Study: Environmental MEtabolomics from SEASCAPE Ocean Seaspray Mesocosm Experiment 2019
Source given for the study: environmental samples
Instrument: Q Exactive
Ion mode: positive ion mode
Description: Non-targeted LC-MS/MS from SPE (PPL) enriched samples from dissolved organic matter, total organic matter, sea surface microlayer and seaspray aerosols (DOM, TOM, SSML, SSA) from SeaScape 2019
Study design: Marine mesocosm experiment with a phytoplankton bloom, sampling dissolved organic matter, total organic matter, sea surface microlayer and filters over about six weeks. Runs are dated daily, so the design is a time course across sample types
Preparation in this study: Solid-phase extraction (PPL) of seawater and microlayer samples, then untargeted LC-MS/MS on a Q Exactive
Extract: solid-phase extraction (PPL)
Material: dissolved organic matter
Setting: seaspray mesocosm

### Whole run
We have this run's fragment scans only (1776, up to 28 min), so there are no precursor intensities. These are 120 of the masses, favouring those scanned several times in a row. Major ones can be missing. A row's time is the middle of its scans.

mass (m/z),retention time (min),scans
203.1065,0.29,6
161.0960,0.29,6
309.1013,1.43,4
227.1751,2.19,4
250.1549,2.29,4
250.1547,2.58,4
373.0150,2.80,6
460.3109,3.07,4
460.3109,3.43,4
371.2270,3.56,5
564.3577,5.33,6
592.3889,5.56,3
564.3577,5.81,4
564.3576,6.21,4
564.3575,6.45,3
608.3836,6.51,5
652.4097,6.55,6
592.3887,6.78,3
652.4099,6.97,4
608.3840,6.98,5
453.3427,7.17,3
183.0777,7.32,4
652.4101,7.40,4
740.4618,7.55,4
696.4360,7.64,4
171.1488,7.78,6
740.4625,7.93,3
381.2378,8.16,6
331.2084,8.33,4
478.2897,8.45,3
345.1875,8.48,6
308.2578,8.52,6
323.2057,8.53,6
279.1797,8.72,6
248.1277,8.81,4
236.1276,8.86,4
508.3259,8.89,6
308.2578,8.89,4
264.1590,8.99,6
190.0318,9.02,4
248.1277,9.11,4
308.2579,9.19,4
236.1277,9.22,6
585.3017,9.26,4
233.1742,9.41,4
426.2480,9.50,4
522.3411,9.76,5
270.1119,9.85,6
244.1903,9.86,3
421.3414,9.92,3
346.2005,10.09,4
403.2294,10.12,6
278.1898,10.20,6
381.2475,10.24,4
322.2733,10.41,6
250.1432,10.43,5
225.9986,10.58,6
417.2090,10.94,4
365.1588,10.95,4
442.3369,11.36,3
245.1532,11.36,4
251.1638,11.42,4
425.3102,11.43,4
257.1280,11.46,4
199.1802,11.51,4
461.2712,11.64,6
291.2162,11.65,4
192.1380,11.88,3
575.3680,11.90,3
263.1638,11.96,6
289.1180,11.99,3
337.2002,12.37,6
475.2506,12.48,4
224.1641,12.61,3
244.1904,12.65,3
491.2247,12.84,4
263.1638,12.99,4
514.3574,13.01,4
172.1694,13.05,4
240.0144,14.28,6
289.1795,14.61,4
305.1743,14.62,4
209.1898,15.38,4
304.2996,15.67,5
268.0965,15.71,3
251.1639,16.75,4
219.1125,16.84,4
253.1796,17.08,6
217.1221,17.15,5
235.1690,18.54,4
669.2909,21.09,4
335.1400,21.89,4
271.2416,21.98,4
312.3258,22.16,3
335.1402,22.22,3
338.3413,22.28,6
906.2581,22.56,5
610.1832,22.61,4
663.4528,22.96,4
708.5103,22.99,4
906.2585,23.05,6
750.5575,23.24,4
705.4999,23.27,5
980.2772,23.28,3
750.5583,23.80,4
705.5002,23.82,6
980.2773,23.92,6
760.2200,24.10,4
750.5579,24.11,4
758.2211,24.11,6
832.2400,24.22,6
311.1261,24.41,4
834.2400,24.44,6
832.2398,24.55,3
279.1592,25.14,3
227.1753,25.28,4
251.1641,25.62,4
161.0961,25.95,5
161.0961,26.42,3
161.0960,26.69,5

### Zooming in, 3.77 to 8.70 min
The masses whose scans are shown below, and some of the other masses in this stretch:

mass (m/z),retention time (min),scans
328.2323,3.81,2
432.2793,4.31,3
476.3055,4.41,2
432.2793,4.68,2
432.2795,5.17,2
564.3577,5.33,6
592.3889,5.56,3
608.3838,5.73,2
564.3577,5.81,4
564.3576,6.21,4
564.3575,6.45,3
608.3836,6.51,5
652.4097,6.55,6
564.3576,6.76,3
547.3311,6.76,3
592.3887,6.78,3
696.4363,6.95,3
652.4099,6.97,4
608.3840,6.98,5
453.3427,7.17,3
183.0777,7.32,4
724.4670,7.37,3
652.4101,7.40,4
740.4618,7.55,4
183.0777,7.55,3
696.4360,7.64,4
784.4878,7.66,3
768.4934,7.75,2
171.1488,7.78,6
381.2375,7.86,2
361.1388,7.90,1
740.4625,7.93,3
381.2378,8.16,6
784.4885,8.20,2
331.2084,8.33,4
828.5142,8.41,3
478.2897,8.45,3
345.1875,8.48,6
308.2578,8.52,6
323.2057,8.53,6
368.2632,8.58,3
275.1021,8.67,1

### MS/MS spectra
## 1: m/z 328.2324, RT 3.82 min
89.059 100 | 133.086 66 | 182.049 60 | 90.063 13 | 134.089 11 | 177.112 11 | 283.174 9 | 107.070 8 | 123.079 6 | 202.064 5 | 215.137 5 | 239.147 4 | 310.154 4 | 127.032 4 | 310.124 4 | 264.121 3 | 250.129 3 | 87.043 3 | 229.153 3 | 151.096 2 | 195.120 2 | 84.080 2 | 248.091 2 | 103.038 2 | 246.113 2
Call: Likely formula C14H30O7 ([M+NH4]+, ion C14H34NO7+).
Peak formulas, by exact mass: 89.059 C4H9O2+ | 107.070 C4H11O3+ | 123.079 C8H11O+ | 133.086 C6H13O3+ | 177.112 C8H17O4+ | 283.174 C12H27O7+
Possible structures for C14H30O7 [M+NH4]+ (probability): CCOCCOCCOCCOCCOCCOCCO 0.14 | CCC(O)COCCOCCOCCOCCOCCO 0.04 | other 0.82

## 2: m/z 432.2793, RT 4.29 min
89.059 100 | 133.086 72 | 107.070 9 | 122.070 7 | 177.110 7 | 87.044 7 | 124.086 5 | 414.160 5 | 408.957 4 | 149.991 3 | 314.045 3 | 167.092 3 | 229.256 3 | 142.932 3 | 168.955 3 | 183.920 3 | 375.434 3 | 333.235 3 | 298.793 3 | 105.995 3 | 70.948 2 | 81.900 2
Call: Likely Nonaethylene glycol, OCCOCCOCCOCCOCCOCCOCCOCCOCCO (C18H38O10, [M+NH4]+). Class: Organooxygen compounds. A better scan would help confirm this.
Peak formulas, by exact mass: 87.044 C4H7O2+ | 89.059 C4H9O2+ (piece *CCOCCO) | 107.070 C4H11O3+ (piece *OCCOCCO) | 133.086 C6H13O3+ (piece *CCOCCOCCO)
Possible structures for C18H38O10 [M+NH4]+ (probability): Nonaethylene glycol, OCCOCCOCCOCCOCCOCCOCCOCCOCCO 0.72 | other 0.28

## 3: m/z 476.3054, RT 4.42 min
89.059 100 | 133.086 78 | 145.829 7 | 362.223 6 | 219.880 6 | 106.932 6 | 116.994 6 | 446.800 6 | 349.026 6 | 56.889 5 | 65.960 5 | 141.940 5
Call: Likely decaethylene glycol, OCCOCCOCCOCCOCCOCCOCCOCCOCCOCCO (C20H42O11, [M+NH4]+). Class: Organooxygen compounds.
Peak formulas, by exact mass: 89.059 C4H9O2+ (piece *CCOCCO) | 133.086 C6H13O3+ (piece *CCOCCOCCO)
Possible structures for C20H42O11 [M+NH4]+ (probability): decaethylene glycol, OCCOCCOCCOCCOCCOCCOCCOCCOCCOCCO 0.78 | COC(COCCOCCOCCOCCOCCOCCOCCOCCO)OC 0.03 | other 0.19

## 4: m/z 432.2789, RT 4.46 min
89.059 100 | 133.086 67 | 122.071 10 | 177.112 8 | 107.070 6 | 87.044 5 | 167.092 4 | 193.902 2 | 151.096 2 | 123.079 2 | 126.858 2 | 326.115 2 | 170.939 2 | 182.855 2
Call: Likely Nonaethylene glycol, OCCOCCOCCOCCOCCOCCOCCOCCOCCO (C18H38O10, [M+NH4]+).
Peak formulas, by exact mass: 87.044 C4H7O2+ | 89.059 C4H9O2+ (piece *CCOCCO) | 107.070 C4H11O3+ (piece *OCCOCCO) | 133.086 C6H13O3+ (piece *CCOCCOCCO) | 177.112 C8H17O4+ (piece *CCOCCOCCOCCO)
Possible structures for C18H38O10 [M+NH4]+ (probability): Nonaethylene glycol, OCCOCCOCCOCCOCCOCCOCCOCCOCCO 0.85 | other 0.15

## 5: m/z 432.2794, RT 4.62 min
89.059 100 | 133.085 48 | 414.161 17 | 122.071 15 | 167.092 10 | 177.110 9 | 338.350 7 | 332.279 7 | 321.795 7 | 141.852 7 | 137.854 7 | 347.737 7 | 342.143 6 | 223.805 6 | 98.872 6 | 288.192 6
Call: Likely Nonaethylene glycol, OCCOCCOCCOCCOCCOCCOCCOCCOCCO (C18H38O10, [M+NH4]+). A better scan would help confirm this.
Peak formulas, by exact mass: 89.059 C4H9O2+ (piece *CCOCCO) | 133.085 C6H13O3+ (piece *CCOCCOCCO)
Possible structures for C18H38O10 [M+NH4]+ (probability): Nonaethylene glycol, OCCOCCOCCOCCOCCOCCOCCOCCOCCO 0.72 | other 0.28

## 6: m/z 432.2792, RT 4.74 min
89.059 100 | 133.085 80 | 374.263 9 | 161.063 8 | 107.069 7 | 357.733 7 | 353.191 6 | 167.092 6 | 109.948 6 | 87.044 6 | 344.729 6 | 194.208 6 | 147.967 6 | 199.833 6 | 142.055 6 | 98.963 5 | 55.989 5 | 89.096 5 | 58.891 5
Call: Tentative composition C18H42NO10+. A better scan would help confirm this.
Peak formulas, by exact mass: 87.044 C4H7O2+ | 89.059 C4H9O2+ | 89.096 C5H13O+ | 107.069 C4H11O3+ | 133.085 C6H13O3+

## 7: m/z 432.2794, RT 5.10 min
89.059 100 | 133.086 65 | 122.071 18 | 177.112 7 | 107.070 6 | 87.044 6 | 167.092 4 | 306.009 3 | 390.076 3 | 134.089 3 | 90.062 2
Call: Likely Nonaethylene glycol, OCCOCCOCCOCCOCCOCCOCCOCCOCCO (C18H38O10, [M+NH4]+).
Peak formulas, by exact mass: 87.044 C4H7O2+ | 89.059 C4H9O2+ (piece *CCOCCO) | 107.070 C4H11O3+ (piece *OCCOCCO) | 133.086 C6H13O3+ (piece *CCOCCOCCO) | 177.112 C8H17O4+ (piece *CCOCCOCCOCCO)
Possible structures for C18H38O10 [M+NH4]+ (probability): Nonaethylene glycol, OCCOCCOCCOCCOCCOCCOCCOCCOCCO 0.85 | other 0.15

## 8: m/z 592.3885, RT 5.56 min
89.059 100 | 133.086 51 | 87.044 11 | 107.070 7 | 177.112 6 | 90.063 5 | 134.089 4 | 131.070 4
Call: Likely formula C26H54O13 ([M+NH4]+, ion C26H58NO13+).
Peak formulas, by exact mass: 87.044 C4H7O2+ | 89.059 C4H9O2+ | 107.070 C4H11O3+ | 133.086 C6H13O3+ | 177.112 C8H17O4+
Possible structures for C26H54O13 [M+NH4]+ (probability): CCOCCOCCOCCOCCOCCOCCOCCOCCOCCOCCOCCOCCO 0.43 | OCCOCCOCCOCCOCCOCCCCOCCOCCOCCOCCOCCOCCO 0.05 | other 0.52

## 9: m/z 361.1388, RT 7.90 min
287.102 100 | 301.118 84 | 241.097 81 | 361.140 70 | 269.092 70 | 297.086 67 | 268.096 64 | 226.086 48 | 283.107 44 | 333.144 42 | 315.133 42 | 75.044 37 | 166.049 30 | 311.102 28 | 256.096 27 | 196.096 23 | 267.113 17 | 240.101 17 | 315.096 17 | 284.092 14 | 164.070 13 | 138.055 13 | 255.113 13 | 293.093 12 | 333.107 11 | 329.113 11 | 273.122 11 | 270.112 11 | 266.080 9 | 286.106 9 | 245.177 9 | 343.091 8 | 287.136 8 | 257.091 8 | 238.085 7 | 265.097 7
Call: Likely formula C18H20N2O6 ([M+H]+, ion C18H21N2O6+).
Peak formulas, by exact mass: 75.044 C3H7O2+ | 138.055 C7H8NO2+ | 164.070 C9H10NO2+ | 166.049 C8H8NO3+ | 196.096 C10H14NO3+ | 226.086 C14H12NO2+ | 240.101 C15H14NO2+ | 241.097 C14H13N2O2+ | 255.113 C15H15N2O2+ | 256.096 C15H14NO3+ | 257.091 C14H13N2O3+ | 265.097 C16H13N2O2+ | 266.080 C16H12NO3+ | 267.113 C16H15N2O2+ | 268.096 C16H14NO3+ | 269.092 C15H13N2O3+ | 270.112 C16H16NO3+ | 273.122 C15H17N2O3+ | 283.107 C16H15N2O3+ | 284.092 C16H14NO4+ | 286.106 C16H16NO4+ | 287.102 C15H15N2O4+ | 297.086 C16H13N2O4+ | 301.118 C16H17N2O4+ | 311.102 C17H15N2O4+ | 315.096 C16H15N2O5+ | 315.133 C17H19N2O4+ | 329.113 C17H17N2O5+ | 333.107 C16H17N2O6+ | 333.144 C17H21N2O5+ | 361.140 precursor

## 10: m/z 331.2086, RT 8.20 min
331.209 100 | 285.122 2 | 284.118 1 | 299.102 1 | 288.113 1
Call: Composition C15H32NaO6+; not identified further. This ion alone may not settle the call.

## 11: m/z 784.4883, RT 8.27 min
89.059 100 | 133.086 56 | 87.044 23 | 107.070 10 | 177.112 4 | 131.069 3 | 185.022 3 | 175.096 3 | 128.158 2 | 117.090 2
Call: Likely HO-PEG17-OH, OCCOCCOCCOCCOCCOCCOCCOCCOCCOCCOCCOCCOCCOCCOCCOCCOCCO (C34H70O18, [M+NH4]+). Class: Organooxygen compounds.
Peak formulas, by exact mass: 87.044 C4H7O2+ | 89.059 C4H9O2+ (piece *CCOCCO) | 107.070 C4H11O3+ (piece *OCCOCCO) | 133.086 C6H13O3+ (piece *CCOCCOCCO) | 177.112 C8H17O4+ (piece *CCOCCOCCOCCO)
Possible structures for C34H70O18 [M+NH4]+ (probability): HO-PEG17-OH, OCCOCCOCCOCCOCCOCCOCCOCCOCCOCCOCCOCCOCCOCCOCCOCCOCCO 0.86 | other 0.14

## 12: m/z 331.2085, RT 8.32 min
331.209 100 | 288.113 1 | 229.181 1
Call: Tentative composition C15H32NaO6+. This ion alone may not settle the call.

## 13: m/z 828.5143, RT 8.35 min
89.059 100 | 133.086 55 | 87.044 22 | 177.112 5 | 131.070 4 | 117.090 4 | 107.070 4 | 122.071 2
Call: Likely OCCOCCOCCOCCOCCOCCOCCOCCOCCOCCOCCOCCOCCOCCOCCOCCOCCOCCO (C36H74O19, [M+NH4]+). Class: Organooxygen compounds.
Peak formulas, by exact mass: 87.044 C4H7O2+ | 89.059 C4H9O2+ (piece *CCOCCO) | 133.086 C6H13O3+ (piece *CCOCCOCCO) | 177.112 C8H17O4+ (piece *CCOCCOCCOCCO)
Possible structures for C36H74O19 [M+NH4]+ (probability): OCCOCCOCCOCCOCCOCCOCCOCCOCCOCCOCCOCCOCCOCCOCCOCCOCCOCCO 0.70 | other 0.30

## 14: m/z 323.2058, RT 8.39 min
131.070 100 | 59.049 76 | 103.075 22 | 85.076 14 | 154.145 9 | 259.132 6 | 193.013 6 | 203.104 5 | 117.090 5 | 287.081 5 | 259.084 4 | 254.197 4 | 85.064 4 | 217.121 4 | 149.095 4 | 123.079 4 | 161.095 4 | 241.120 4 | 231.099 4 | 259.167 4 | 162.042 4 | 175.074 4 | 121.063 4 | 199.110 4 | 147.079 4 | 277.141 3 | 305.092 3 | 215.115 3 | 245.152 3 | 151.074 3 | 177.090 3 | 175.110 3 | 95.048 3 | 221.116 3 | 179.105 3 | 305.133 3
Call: Likely formula C15H30O7 ([M+H]+, ion C15H31O7+).
Peak formulas, by exact mass: 59.049 C3H7O+ | 85.064 C5H9O+ | 103.075 C5H11O2+ | 117.090 C6H13O2+ | 131.070 C6H11O3+
Possible structures for C15H30O7 [M+H]+ (probability): CC(O)COC(C)COC(C)COC(C)COC(C)C(=O)O (in silico) 0.14 | other 0.86

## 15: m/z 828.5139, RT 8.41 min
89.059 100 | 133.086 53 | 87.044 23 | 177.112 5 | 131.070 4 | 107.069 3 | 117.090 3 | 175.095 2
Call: Likely OCCOCCOCCOCCOCCOCCOCCOCCOCCOCCOCCOCCOCCOCCOCCOCCOCCOCCO (C36H74O19, [M+NH4]+).
Peak formulas, by exact mass: 87.044 C4H7O2+ | 89.059 C4H9O2+ (piece *CCOCCO) | 131.070 C6H11O3+ | 133.086 C6H13O3+ (piece *CCOCCOCCO) | 177.112 C8H17O4+ (piece *CCOCCOCCOCCO)
Possible structures for C36H74O19 [M+NH4]+ (probability): OCCOCCOCCOCCOCCOCCOCCOCCOCCOCCOCCOCCOCCOCCOCCOCCOCCOCCO 0.70 | other 0.30

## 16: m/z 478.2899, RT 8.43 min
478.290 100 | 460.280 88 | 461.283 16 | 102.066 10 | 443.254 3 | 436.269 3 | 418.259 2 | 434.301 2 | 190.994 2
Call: Likely formula C25H39N3O6 ([M+H]+, ion C25H40N3O6+).
Peak formulas, by exact mass: 102.066 C3H8N3O+ | 460.280 C25H38N3O5+ | 478.290 precursor

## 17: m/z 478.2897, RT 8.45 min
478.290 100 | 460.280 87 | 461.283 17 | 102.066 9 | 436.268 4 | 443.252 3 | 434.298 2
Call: Likely formula C25H39N3O6 ([M+H]+, ion C25H40N3O6+).
Peak formulas, by exact mass: 102.066 C3H8N3O+ | 436.268 C24H38NO6+ | 460.280 C25H38N3O5+ | 478.290 precursor

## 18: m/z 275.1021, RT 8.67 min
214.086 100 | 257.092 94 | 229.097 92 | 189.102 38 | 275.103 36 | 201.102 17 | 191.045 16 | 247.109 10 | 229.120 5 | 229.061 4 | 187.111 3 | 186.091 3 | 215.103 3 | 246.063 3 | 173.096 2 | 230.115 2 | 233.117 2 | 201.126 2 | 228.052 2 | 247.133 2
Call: Likely formula C14H14N2O4 ([M+H]+, ion C14H15N2O4+).
Peak formulas, by exact mass: 189.102 C11H13N2O+ | 191.045 C9H7N2O3+ | 201.102 C12H13N2O+ | 214.086 C13H12NO2+ | 229.061 C12H9N2O3+ | 229.097 C13H13N2O2+ | 257.092 C14H13N2O3+ | 275.103 precursor

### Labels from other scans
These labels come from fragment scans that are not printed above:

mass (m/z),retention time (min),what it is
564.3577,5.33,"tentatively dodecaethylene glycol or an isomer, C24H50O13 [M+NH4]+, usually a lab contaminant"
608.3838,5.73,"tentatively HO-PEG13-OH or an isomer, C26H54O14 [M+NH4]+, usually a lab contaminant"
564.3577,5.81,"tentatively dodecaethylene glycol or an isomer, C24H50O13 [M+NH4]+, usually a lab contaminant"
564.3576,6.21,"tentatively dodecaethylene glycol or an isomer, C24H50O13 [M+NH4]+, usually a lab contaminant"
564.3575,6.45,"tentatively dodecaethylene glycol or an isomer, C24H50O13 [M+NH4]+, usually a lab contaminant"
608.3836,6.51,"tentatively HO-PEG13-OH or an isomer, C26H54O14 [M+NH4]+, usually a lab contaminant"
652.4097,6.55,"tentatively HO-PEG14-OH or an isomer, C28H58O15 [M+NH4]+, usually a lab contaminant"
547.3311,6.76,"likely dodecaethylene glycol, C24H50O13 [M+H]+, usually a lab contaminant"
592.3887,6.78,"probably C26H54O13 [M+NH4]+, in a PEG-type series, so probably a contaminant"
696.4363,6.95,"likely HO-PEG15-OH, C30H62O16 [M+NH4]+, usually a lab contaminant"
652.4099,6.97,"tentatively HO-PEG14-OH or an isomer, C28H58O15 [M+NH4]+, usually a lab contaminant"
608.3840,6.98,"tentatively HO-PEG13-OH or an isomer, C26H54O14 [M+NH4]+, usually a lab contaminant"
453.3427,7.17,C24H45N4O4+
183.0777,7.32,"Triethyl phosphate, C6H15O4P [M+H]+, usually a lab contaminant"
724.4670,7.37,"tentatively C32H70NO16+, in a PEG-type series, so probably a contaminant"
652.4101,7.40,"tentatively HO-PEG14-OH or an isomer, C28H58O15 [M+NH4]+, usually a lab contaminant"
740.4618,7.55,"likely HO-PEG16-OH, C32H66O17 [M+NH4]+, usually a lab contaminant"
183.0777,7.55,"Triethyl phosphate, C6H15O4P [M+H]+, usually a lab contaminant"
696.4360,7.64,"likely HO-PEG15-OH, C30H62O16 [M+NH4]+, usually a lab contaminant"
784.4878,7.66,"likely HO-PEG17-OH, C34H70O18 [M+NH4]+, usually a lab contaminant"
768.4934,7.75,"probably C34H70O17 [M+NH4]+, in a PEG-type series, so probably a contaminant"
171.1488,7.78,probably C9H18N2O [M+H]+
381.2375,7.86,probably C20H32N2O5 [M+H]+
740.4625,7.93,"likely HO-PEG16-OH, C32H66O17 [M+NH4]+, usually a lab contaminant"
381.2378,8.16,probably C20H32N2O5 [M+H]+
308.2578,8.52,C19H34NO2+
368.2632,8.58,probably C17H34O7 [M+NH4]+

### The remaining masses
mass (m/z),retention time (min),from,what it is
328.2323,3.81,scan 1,probably C14H30O7 [M+NH4]+
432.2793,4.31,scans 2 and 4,"likely Nonaethylene glycol, C18H38O10 [M+NH4]+, usually a lab contaminant"
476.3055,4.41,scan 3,"likely decaethylene glycol, C20H42O11 [M+NH4]+, usually a lab contaminant"
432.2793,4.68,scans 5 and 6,"likely Nonaethylene glycol, C18H38O10 [M+NH4]+, usually a lab contaminant"
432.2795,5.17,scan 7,"likely Nonaethylene glycol, C18H38O10 [M+NH4]+, usually a lab contaminant"
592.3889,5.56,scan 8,"probably C26H54O13 [M+NH4]+, in a PEG-type series, so probably a contaminant"
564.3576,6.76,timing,"probably [M+NH4]+ of the molecule that gives 547.3311 (likely dodecaethylene glycol), usually a lab contaminant"
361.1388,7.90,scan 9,probably C18H20N2O6 [M+H]+
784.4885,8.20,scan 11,"likely HO-PEG17-OH, C34H70O18 [M+NH4]+, usually a lab contaminant"
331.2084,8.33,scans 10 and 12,probably C15H32NaO6+
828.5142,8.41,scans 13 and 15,"likely OCCOCCOCCOCCOCCOCCOCCOCCOCCOCCOCCOCCOCCOCCOCCOCCOCCOCCO, C36H74O19 [M+NH4]+, usually a lab contaminant"
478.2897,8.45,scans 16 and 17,probably C25H39N3O6 [M+H]+
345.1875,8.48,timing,probably [M+Na]+ of the molecule that gives 323.2057 (C15H30O7)
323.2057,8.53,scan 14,probably C15H30O7 [M+H]+
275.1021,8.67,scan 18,probably C14H14N2O4 [M+H]+

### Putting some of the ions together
- At 6.76 min, 2 masses probably come from one molecule, likely dodecaethylene glycol (C24H50O13), usually a lab contaminant: 547.3311 [M+H]+ and 564.3576 [M+NH4]+.
- At 8.53 min, 2 masses probably come from one molecule, C15H30O7: 323.2057 [M+H]+ and 345.1875 [M+Na]+.